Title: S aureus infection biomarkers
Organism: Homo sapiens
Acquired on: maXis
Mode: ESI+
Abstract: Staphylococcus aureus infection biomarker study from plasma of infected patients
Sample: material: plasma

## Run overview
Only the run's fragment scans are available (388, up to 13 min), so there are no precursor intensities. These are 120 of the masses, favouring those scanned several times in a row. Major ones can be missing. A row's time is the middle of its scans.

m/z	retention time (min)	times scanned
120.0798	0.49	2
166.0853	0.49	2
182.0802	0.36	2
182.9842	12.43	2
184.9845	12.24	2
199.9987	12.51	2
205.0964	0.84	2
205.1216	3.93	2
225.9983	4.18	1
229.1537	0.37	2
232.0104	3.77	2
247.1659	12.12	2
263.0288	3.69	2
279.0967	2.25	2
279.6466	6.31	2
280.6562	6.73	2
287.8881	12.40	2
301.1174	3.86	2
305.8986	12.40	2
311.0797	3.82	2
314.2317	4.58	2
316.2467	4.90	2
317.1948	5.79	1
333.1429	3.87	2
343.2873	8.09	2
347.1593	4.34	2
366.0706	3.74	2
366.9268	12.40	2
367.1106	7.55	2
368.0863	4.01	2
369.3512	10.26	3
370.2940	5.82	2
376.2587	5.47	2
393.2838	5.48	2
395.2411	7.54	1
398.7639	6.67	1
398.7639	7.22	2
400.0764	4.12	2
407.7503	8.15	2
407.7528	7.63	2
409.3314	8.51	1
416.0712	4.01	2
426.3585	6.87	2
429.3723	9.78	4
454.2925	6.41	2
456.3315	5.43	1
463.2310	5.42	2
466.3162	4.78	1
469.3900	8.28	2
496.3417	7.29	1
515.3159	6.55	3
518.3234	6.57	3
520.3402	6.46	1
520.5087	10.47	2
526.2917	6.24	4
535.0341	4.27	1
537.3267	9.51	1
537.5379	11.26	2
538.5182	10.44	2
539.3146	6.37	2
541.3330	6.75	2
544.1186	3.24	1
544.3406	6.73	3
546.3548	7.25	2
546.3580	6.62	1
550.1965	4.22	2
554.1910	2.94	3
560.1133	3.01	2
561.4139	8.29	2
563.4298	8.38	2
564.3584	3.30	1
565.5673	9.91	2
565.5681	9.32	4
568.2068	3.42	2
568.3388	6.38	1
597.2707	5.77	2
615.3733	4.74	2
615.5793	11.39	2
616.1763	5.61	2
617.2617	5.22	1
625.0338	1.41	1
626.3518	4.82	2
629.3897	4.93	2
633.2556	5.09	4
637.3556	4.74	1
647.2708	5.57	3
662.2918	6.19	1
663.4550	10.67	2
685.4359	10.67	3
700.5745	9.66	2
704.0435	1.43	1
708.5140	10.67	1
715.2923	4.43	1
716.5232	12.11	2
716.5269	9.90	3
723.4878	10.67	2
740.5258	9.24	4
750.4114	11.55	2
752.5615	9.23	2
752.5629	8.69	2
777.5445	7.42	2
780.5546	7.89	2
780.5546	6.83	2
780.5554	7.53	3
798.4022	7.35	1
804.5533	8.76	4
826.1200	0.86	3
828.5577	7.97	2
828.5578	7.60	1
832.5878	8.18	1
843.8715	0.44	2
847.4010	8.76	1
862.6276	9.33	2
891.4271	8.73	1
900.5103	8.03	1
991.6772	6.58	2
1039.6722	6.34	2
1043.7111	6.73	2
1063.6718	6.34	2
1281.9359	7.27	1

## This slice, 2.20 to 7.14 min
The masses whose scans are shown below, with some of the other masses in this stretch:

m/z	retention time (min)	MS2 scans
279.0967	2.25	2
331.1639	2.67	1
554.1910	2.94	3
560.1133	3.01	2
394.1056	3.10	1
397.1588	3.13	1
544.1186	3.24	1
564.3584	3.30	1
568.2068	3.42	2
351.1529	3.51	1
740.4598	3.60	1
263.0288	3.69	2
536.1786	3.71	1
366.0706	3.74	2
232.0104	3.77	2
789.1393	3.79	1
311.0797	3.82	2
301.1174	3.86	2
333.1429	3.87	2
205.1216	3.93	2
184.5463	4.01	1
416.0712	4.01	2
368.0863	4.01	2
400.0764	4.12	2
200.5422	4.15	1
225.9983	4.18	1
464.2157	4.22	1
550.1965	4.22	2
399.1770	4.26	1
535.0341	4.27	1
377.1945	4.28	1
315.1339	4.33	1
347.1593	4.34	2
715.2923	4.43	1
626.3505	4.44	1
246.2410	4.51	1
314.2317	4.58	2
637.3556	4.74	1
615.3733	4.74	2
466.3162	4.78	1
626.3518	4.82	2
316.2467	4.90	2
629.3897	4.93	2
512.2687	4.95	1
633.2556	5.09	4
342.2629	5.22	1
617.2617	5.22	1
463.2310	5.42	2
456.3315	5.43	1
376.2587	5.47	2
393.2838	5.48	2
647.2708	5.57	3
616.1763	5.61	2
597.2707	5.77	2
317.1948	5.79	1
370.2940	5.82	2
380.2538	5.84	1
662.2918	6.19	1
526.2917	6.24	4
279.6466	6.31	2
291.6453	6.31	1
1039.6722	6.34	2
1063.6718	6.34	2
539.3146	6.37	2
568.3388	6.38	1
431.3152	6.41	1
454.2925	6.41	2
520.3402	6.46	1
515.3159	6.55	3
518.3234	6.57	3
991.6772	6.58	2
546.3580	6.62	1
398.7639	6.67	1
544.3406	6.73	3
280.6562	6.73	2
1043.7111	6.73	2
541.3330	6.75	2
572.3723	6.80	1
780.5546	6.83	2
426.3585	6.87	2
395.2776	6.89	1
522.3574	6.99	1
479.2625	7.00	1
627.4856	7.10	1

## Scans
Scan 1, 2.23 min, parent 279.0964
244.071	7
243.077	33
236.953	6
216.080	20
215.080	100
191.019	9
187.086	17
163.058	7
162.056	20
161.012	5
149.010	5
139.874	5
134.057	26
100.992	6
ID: Mass differences fit 2 H2O to 243.077, CH2O2 + H2O to 215.080. Ion C13H15N2O5+, likely [M+H]+ of C13H14N2O5; structure open. (p = 0.83)

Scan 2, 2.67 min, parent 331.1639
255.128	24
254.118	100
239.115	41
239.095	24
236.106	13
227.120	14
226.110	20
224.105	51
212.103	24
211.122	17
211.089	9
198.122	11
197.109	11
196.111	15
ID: Ion formula probably C18H23N2O4+. (p = 0.69)

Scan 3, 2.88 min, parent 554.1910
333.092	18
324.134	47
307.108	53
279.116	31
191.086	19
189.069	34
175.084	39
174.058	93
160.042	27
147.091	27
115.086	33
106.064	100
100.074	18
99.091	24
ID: Small ions: 115.086 C5H11N2O+, 99.091 C5H11N2+. No confident formula. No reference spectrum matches.

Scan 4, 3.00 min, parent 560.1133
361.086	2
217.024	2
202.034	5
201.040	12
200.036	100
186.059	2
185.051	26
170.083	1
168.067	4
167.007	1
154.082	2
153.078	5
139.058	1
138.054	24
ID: Ion formula probably C22H24F2N3O10S+. (p = 0.75)

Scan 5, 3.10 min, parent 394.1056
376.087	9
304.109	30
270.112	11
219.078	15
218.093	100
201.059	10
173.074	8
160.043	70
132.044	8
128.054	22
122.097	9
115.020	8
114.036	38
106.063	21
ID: Ion C17H20N3O6S+, likely [M+H]+ of C17H19N3O6S; structure open. (p = 0.85) Likely class: Carboxylic acids and derivatives.

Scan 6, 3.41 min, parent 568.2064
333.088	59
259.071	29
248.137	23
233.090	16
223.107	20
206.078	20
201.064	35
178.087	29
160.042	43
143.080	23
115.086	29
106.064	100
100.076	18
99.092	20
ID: Ion formula probably C24H34N5O9S+. (p = 0.55)

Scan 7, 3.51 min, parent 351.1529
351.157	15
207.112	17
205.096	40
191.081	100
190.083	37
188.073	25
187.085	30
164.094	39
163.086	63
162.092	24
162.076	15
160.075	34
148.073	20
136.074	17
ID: Mass differences fit C6H10O4 to 205.096, C8H13NO5 to 148.073. No confident formula. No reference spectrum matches.

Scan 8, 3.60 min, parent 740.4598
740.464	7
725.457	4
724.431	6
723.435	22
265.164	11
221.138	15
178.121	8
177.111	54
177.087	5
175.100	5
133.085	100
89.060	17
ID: Mass differences fit NH3 to 723.435. [M+NH4]+ of C32H66O17; best candidate, uncertain: HO-PEG16-OH, OCCOCCOCCOCCOCCOCCOCCOCCOCCOCCOCCOCCOCCOCCOCCOCCO. (p = 0.59). Likely class: Organooxygen compounds.
Ranked candidates for C32H66O17 [M+NH4]+: HO-PEG16-OH, OCCOCCOCCOCCOCCOCCOCCOCCOCCOCCOCCOCCOCCOCCOCCOCCO: 59%; other: 41%

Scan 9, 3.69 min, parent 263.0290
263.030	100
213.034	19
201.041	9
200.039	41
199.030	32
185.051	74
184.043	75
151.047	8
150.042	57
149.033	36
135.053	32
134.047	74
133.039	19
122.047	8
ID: Likely 6-(difluoromethoxy)-2-methylsulfonyl-1H-benzimidazole, CS(=O)(=O)c1nc2ccc(OC(F)F)cc2[nH]1 (C9H8F2N2O3S, [M+H]+). (p = 0.76).
Ranked candidates for C9H8F2N2O3S [M+H]+: 6-(difluoromethoxy)-2-methylsulfonyl-1H-benzimidazole, CS(=O)(=O)c1nc2ccc(OC(F)F)cc2[nH]1: 76%; other: 24%

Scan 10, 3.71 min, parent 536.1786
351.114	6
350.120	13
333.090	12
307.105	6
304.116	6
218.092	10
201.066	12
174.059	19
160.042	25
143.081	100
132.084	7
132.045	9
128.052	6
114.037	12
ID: [M+H]+ of C23H29N5O8S; a weak lead is CCN1CCN(C(=O)NC(C(=O)NC(C(=O)O)C2NC(C(=O)O)C(C)(C)S2)c2ccccc2)C(=O)C1=O or something close to it. (p = 0.67) Likely class: Carboxylic acids and derivatives.

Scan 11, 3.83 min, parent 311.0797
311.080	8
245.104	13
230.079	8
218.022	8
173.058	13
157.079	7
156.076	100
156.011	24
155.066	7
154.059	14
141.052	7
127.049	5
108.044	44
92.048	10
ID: Likely Sulfadimethoxine, COc1cc(NS(=O)(=O)c2ccc(N)cc2)nc(OC)n1 (C12H14N4O4S, [M+H]+). (p = 0.79). Likely class: Benzene and substituted derivatives.
Ranked candidates for C12H14N4O4S [M+H]+: Sulfadimethoxine, COc1cc(NS(=O)(=O)c2ccc(N)cc2)nc(OC)n1: 79%; sulphamoprine, COc1cc(OC)nc(NS(=O)(=O)c2ccc(N)cc2)n1: 9%; Sulfadoxine, COc1ncnc(NS(=O)(=O)c2ccc(N)cc2)c1OC: 5%; other: 7%

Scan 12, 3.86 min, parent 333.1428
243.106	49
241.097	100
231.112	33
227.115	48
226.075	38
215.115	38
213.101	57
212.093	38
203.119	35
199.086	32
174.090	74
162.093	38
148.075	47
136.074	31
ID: Ion C17H21N2O5+, likely [M+H]+ of C17H20N2O5; structure open. A better scan would help confirm this. (p = 0.87)

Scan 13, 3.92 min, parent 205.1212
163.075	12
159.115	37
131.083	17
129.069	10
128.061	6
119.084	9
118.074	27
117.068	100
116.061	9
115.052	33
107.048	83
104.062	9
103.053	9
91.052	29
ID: Mass differences fit C3H6 to 163.075, CH2O2 to 159.115. Likely 2-Hydroxyibuprofen, CC(C(=O)O)c1ccc(CC(C)(C)O)cc1 (C13H18O3, [M+H-H2O]+). (p = 0.90). Likely class: Phenylpropanoic acids.
Ranked candidates for C13H18O3 [M+H-H2O]+: 2-Hydroxyibuprofen, CC(C(=O)O)c1ccc(CC(C)(C)O)cc1: 90%; other: 10%

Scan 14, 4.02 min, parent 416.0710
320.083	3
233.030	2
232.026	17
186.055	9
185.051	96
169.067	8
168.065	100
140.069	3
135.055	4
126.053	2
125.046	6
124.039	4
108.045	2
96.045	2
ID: Likely COc1cc[n+]([O-])c(CS(=O)(=O)c2nc3ccc(OC(F)F)cc3[nH]2)c1OC (C16H15F2N3O6S, [M+H]+). (p = 0.73).
Ranked candidates for C16H15F2N3O6S [M+H]+: COc1cc[n+]([O-])c(CS(=O)(=O)c2nc3ccc(OC(F)F)cc3[nH]2)c1OC: 73%; other: 27%

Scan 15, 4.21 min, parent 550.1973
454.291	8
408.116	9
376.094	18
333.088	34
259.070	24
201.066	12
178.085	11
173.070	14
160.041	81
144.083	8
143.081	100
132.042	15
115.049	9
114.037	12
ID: [M+H]+ of C24H31N5O8S; a weak lead is CCN1CCN(C(=O)NC(C(=O)NC(C(=O)OC)C2NC(C(=O)O)C(C)(C)S2)c2ccccc2)C(=O)C1=O or something close to it. (p = 0.63) Likely class: Carboxylic acids and derivatives.

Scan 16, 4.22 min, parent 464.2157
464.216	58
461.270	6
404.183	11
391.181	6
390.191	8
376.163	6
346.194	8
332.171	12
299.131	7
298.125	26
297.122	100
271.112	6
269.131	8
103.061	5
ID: Mass differences fit C5H8O4 to 332.171. Ion C26H30N3O5+, likely [M+H]+ of C26H29N3O5; structure open. (p = 0.80) Likely class: Tetrapyrroles and derivatives.

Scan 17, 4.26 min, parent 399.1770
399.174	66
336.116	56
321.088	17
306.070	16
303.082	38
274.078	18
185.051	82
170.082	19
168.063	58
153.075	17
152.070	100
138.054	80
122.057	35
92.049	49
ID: The ion is C21H28NaO6+. Another ion of the same compound would help confirm this. Much of the strong signal is not assigned to this ion.

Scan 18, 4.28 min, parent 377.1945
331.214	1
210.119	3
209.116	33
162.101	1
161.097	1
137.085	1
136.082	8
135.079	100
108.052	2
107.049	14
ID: Likely Bisphenol A bis(2,3-dihydroxypropyl) ether, CC(C)(c1ccc(OCC(O)CO)cc1)c1ccc(OCC(O)CO)cc1 (C21H28O6, [M+H]+). (p = 0.85).
Ranked candidates for C21H28O6 [M+H]+: Bisphenol A bis(2,3-dihydroxypropyl) ether, CC(C)(c1ccc(OCC(O)CO)cc1)c1ccc(OCC(O)CO)cc1: 85%; other: 15%

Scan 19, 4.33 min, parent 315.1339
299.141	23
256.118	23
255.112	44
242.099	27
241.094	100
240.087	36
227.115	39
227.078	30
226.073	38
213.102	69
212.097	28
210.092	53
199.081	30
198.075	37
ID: Mass differences fit C2H4O2 to 255.112. Ion C17H19N2O4+, likely [M+H]+ of C17H18N2O4; structure open. (p = 0.89)

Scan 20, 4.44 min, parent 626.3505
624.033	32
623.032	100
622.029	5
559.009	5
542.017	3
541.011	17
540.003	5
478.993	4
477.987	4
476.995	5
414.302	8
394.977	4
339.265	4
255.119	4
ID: Ion formula probably C32H52NO11+. A better scan would help confirm this. Much of the strong signal is not assigned to this ion.

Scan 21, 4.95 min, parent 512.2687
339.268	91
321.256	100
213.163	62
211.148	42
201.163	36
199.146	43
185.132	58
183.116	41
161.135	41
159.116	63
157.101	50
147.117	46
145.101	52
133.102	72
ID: Ion formula probably C26H42NO7S+. (p = 0.67). Likely class: Steroids and steroid derivatives.
Ranked candidates for C26H41NO7S [M+H]+: CC(CCC(=O)NCC(=O)O)C1CCC2C3CC=C4CC(OS(=O)(=O)O)CCC4(C)C3CCC12C: 13%; other: 87%

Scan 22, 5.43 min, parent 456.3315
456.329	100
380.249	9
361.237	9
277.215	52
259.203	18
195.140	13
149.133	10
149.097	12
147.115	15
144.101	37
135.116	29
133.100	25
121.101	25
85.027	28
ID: Ion formula probably C25H46NO6+. (p = 0.80)

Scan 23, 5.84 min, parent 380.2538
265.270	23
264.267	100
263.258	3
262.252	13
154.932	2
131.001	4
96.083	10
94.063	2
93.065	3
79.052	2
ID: Ion formula probably C18H39NO5P+. A better scan would help confirm this.

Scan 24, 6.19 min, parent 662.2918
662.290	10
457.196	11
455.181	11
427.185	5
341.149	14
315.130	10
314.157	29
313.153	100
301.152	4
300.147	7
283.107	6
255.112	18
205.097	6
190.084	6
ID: Formula candidates: C30H49NO13P+, score 0.12. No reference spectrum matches.

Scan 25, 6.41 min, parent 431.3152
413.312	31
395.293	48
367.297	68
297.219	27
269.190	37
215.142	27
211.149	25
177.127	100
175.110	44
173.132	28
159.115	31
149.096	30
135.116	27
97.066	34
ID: Mass differences fit 2 H2O to 395.293, CH2O2 + H2O to 367.297. Likely CC(CCCC(C)C1CCC2C3C(O)CC4=CC(=O)CCC4(C)C3CCC12C)C(=O)O (C27H42O4, [M+H]+). (p = 0.81). Likely class: Steroids and steroid derivatives.
Ranked candidates for C27H42O4 [M+H]+: CC(CCCC(C)C1CCC2C3C(O)CC4=CC(=O)CCC4(C)C3CCC12C)C(=O)O: 81%; CC(CCCC(C)C1CCC2C3CCC4=CC(=O)C(O)CC4(C)C3CCC12C)C(=O)O: 7%; other: 12%

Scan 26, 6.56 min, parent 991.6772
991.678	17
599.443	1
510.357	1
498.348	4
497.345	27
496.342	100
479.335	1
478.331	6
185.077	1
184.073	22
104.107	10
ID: Ion formula probably C48H101N2O14P2+. A better scan would help confirm this. (p = 0.87)

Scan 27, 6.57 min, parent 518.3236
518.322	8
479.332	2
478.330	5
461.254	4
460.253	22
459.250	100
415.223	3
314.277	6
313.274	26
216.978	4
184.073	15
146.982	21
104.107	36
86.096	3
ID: Level 3: C24H50NO7P | [M+Na]+ | LPC 16:0 or isomer. Belongs to lysophosphatidylcholine.

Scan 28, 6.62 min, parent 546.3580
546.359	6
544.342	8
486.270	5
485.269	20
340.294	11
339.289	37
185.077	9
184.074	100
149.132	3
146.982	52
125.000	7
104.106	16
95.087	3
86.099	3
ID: Ion C28H53NO7P+, likely [M+H]+ of C28H52NO7P; structure open. (p = 0.84) Likely class: Glycerophospholipids.

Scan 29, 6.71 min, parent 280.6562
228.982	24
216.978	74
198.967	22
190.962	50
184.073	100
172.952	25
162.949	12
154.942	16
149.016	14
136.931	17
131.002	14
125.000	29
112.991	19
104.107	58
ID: No confident formula. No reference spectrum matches.

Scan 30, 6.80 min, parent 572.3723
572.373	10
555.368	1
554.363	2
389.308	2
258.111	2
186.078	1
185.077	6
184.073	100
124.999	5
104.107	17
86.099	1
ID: Fragments are those of a lysophosphatidylcholine. Mass fits LPC 22:4, C30H54NO7P, as [M+H]+.

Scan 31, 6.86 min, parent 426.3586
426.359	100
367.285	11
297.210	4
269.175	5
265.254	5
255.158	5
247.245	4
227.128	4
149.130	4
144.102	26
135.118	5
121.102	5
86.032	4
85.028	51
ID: Lipid: CAR 18:1 (C25H47NO4, [M+H]+).

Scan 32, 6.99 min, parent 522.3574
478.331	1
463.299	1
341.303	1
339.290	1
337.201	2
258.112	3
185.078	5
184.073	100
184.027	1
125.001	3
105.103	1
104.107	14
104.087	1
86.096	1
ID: Level 3: LPC 18:1 | C26H52NO7P | [M+H]+.

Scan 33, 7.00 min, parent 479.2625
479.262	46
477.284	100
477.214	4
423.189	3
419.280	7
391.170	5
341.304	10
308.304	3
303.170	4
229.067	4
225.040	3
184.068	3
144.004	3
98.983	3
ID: The ion is C24H40NaO8+. Another ion of the same compound would help confirm this. Much of the strong signal is not assigned to this ion.

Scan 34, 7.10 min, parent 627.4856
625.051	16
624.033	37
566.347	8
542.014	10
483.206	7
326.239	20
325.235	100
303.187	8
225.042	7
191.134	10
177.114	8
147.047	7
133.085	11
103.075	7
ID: Ion formula probably C34H68NaO8+. A better scan would help confirm this. (p = 0.73)

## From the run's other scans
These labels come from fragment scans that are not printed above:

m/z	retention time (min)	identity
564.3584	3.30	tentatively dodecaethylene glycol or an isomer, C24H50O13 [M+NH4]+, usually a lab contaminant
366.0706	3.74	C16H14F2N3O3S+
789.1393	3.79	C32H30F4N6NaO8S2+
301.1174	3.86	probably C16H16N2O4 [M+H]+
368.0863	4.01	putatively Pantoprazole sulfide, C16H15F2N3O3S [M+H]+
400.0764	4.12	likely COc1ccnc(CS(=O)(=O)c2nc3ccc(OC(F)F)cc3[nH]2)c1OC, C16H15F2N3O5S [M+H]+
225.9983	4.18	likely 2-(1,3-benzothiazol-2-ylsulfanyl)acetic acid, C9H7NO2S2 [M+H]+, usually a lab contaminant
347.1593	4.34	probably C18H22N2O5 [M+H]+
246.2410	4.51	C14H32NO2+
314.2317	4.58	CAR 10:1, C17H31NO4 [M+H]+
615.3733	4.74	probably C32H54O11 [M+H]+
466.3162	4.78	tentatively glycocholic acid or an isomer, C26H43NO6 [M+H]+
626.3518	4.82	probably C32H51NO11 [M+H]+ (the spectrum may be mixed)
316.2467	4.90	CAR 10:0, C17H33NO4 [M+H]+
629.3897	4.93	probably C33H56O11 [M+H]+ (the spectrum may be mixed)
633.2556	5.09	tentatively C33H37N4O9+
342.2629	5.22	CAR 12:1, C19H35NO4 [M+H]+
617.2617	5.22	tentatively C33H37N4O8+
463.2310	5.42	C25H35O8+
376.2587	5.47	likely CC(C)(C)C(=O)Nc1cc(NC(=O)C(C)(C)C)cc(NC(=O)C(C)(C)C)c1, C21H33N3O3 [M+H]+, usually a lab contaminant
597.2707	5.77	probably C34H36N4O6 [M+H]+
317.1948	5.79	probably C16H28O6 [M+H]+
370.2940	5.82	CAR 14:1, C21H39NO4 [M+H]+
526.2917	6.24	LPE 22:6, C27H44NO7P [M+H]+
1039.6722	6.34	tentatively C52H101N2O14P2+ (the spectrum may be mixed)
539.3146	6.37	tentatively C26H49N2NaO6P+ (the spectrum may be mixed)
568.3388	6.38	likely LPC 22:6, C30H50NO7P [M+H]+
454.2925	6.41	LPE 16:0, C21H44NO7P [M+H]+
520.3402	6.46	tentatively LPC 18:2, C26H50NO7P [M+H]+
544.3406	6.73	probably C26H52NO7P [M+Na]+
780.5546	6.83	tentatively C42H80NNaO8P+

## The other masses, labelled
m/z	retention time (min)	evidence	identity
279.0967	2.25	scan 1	probably C13H14N2O5 [M+H]+
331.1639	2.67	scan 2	tentatively C18H23N2O4+
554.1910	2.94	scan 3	unknown
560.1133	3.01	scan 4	tentatively C22H24F2N3O10S+
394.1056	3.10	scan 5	probably C17H19N3O6S [M+H]+
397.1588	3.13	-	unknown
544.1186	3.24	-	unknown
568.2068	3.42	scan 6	tentatively C24H34N5O9S+
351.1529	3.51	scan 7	unknown
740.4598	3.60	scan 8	tentatively HO-PEG16-OH, C32H66O17 [M+NH4]+, usually a lab contaminant
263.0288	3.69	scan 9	likely 6-(difluoromethoxy)-2-methylsulfonyl-1H-benzimidazole, C9H8F2N2O3S [M+H]+
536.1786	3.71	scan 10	tentatively CCN1CCN(C(=O)NC(C(=O)NC(C(=O)O)C2NC(C(=O)O)C(C)(C)S2)c2ccccc2)C(=O)C1=O or an isomer, C23H29N5O8S [M+H]+
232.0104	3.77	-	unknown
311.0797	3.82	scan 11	likely Sulfadimethoxine, C12H14N4O4S [M+H]+, often an added standard
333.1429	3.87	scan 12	probably C17H20N2O5 [M+H]+
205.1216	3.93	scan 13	likely 2-Hydroxyibuprofen, C13H18O3 [M+H-H2O]+
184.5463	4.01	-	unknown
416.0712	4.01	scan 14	likely COc1cc[n+]([O-])c(CS(=O)(=O)c2nc3ccc(OC(F)F)cc3[nH]2)c1OC, C16H15F2N3O6S [M+H]+
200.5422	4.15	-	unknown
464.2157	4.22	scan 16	probably C26H29N3O5 [M+H]+
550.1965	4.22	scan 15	tentatively CCN1CCN(C(=O)NC(C(=O)NC(C(=O)OC)C2NC(C(=O)O)C(C)(C)S2)c2ccccc2)C(=O)C1=O or an isomer, C24H31N5O8S [M+H]+
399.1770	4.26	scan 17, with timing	probably [M+Na]+ of the molecule that gives 377.1945 (likely Bisphenol A bis(2,3-dihydroxypropyl) ether), usually a lab contaminant
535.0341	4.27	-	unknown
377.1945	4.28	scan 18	likely Bisphenol A bis(2,3-dihydroxypropyl) ether, C21H28O6 [M+H]+, usually a lab contaminant
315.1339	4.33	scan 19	probably C17H18N2O4 [M+H]+
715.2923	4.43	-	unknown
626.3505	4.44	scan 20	tentatively C32H52NO11+ (the spectrum may be mixed)
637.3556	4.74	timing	probably [M+Na]+ of the molecule that gives 615.3733 (C32H54O11)
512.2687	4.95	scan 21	tentatively C26H42NO7S+
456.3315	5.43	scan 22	tentatively C25H46NO6+
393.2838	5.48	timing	probably [M+NH4]+ of the molecule that gives 376.2587 (C21H33N3O3), usually a lab contaminant
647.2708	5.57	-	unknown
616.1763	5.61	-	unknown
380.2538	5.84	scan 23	tentatively C18H39NO5P+
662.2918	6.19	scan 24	unknown
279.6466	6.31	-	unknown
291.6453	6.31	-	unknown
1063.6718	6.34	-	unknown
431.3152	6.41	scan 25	likely CC(CCCC(C)C1CCC2C3C(O)CC4=CC(=O)CCC4(C)C3CCC12C)C(=O)O, C27H42O4 [M+H]+
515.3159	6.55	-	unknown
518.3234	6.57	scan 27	tentatively LPC 16:0 or an isomer, C24H50NO7P [M+Na]+
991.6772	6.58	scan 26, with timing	probably [2M+H]+ of the molecule that gives 518.3234 (tentatively LPC 16:0 or an isomer)
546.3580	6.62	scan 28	probably C28H52NO7P [M+H]+
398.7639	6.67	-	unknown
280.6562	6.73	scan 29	unknown
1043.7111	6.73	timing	probably [2M+H]+ of the molecule that gives 544.3406 (C26H52NO7P)
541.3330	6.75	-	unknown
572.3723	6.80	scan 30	LPC 22:4, C30H54NO7P [M+H]+
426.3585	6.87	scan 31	CAR 18:1, C25H47NO4 [M+H]+
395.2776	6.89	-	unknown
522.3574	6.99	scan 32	LPC 18:1, C26H52NO7P [M+H]+
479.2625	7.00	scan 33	probably C24H40NaO8+ (the spectrum may be mixed)
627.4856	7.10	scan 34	tentatively C34H68NaO8+

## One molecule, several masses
- At 4.28 min, 2 masses probably come from one molecule, likely Bisphenol A bis(2,3-dihydroxypropyl) ether (C21H28O6), usually a lab contaminant: 377.1945 [M+H]+ and 399.1770 [M+Na]+.
- At 4.74 min, 2 masses probably come from one molecule, C32H54O11: 615.3733 [M+H]+ and 637.3556 [M+Na]+.
- At 5.47 min, 2 masses probably come from one molecule, likely CC(C)(C)C(=O)Nc1cc(NC(=O)C(C)(C)C)cc(NC(=O)C(C)(C)C)c1 (C21H33N3O3), usually a lab contaminant: 376.2587 [M+H]+ and 393.2838 [M+NH4]+.
- At 6.57 min, 2 masses probably come from one molecule, tentatively LPC 16:0 or an isomer (C24H50NO7P): 518.3234 [M+Na]+ and 991.6772 [2M+H]+.
- At 6.73 min, 2 masses probably come from one molecule, C26H52NO7P: 544.3406 [M+Na]+ and 1043.7111 [2M+H]+.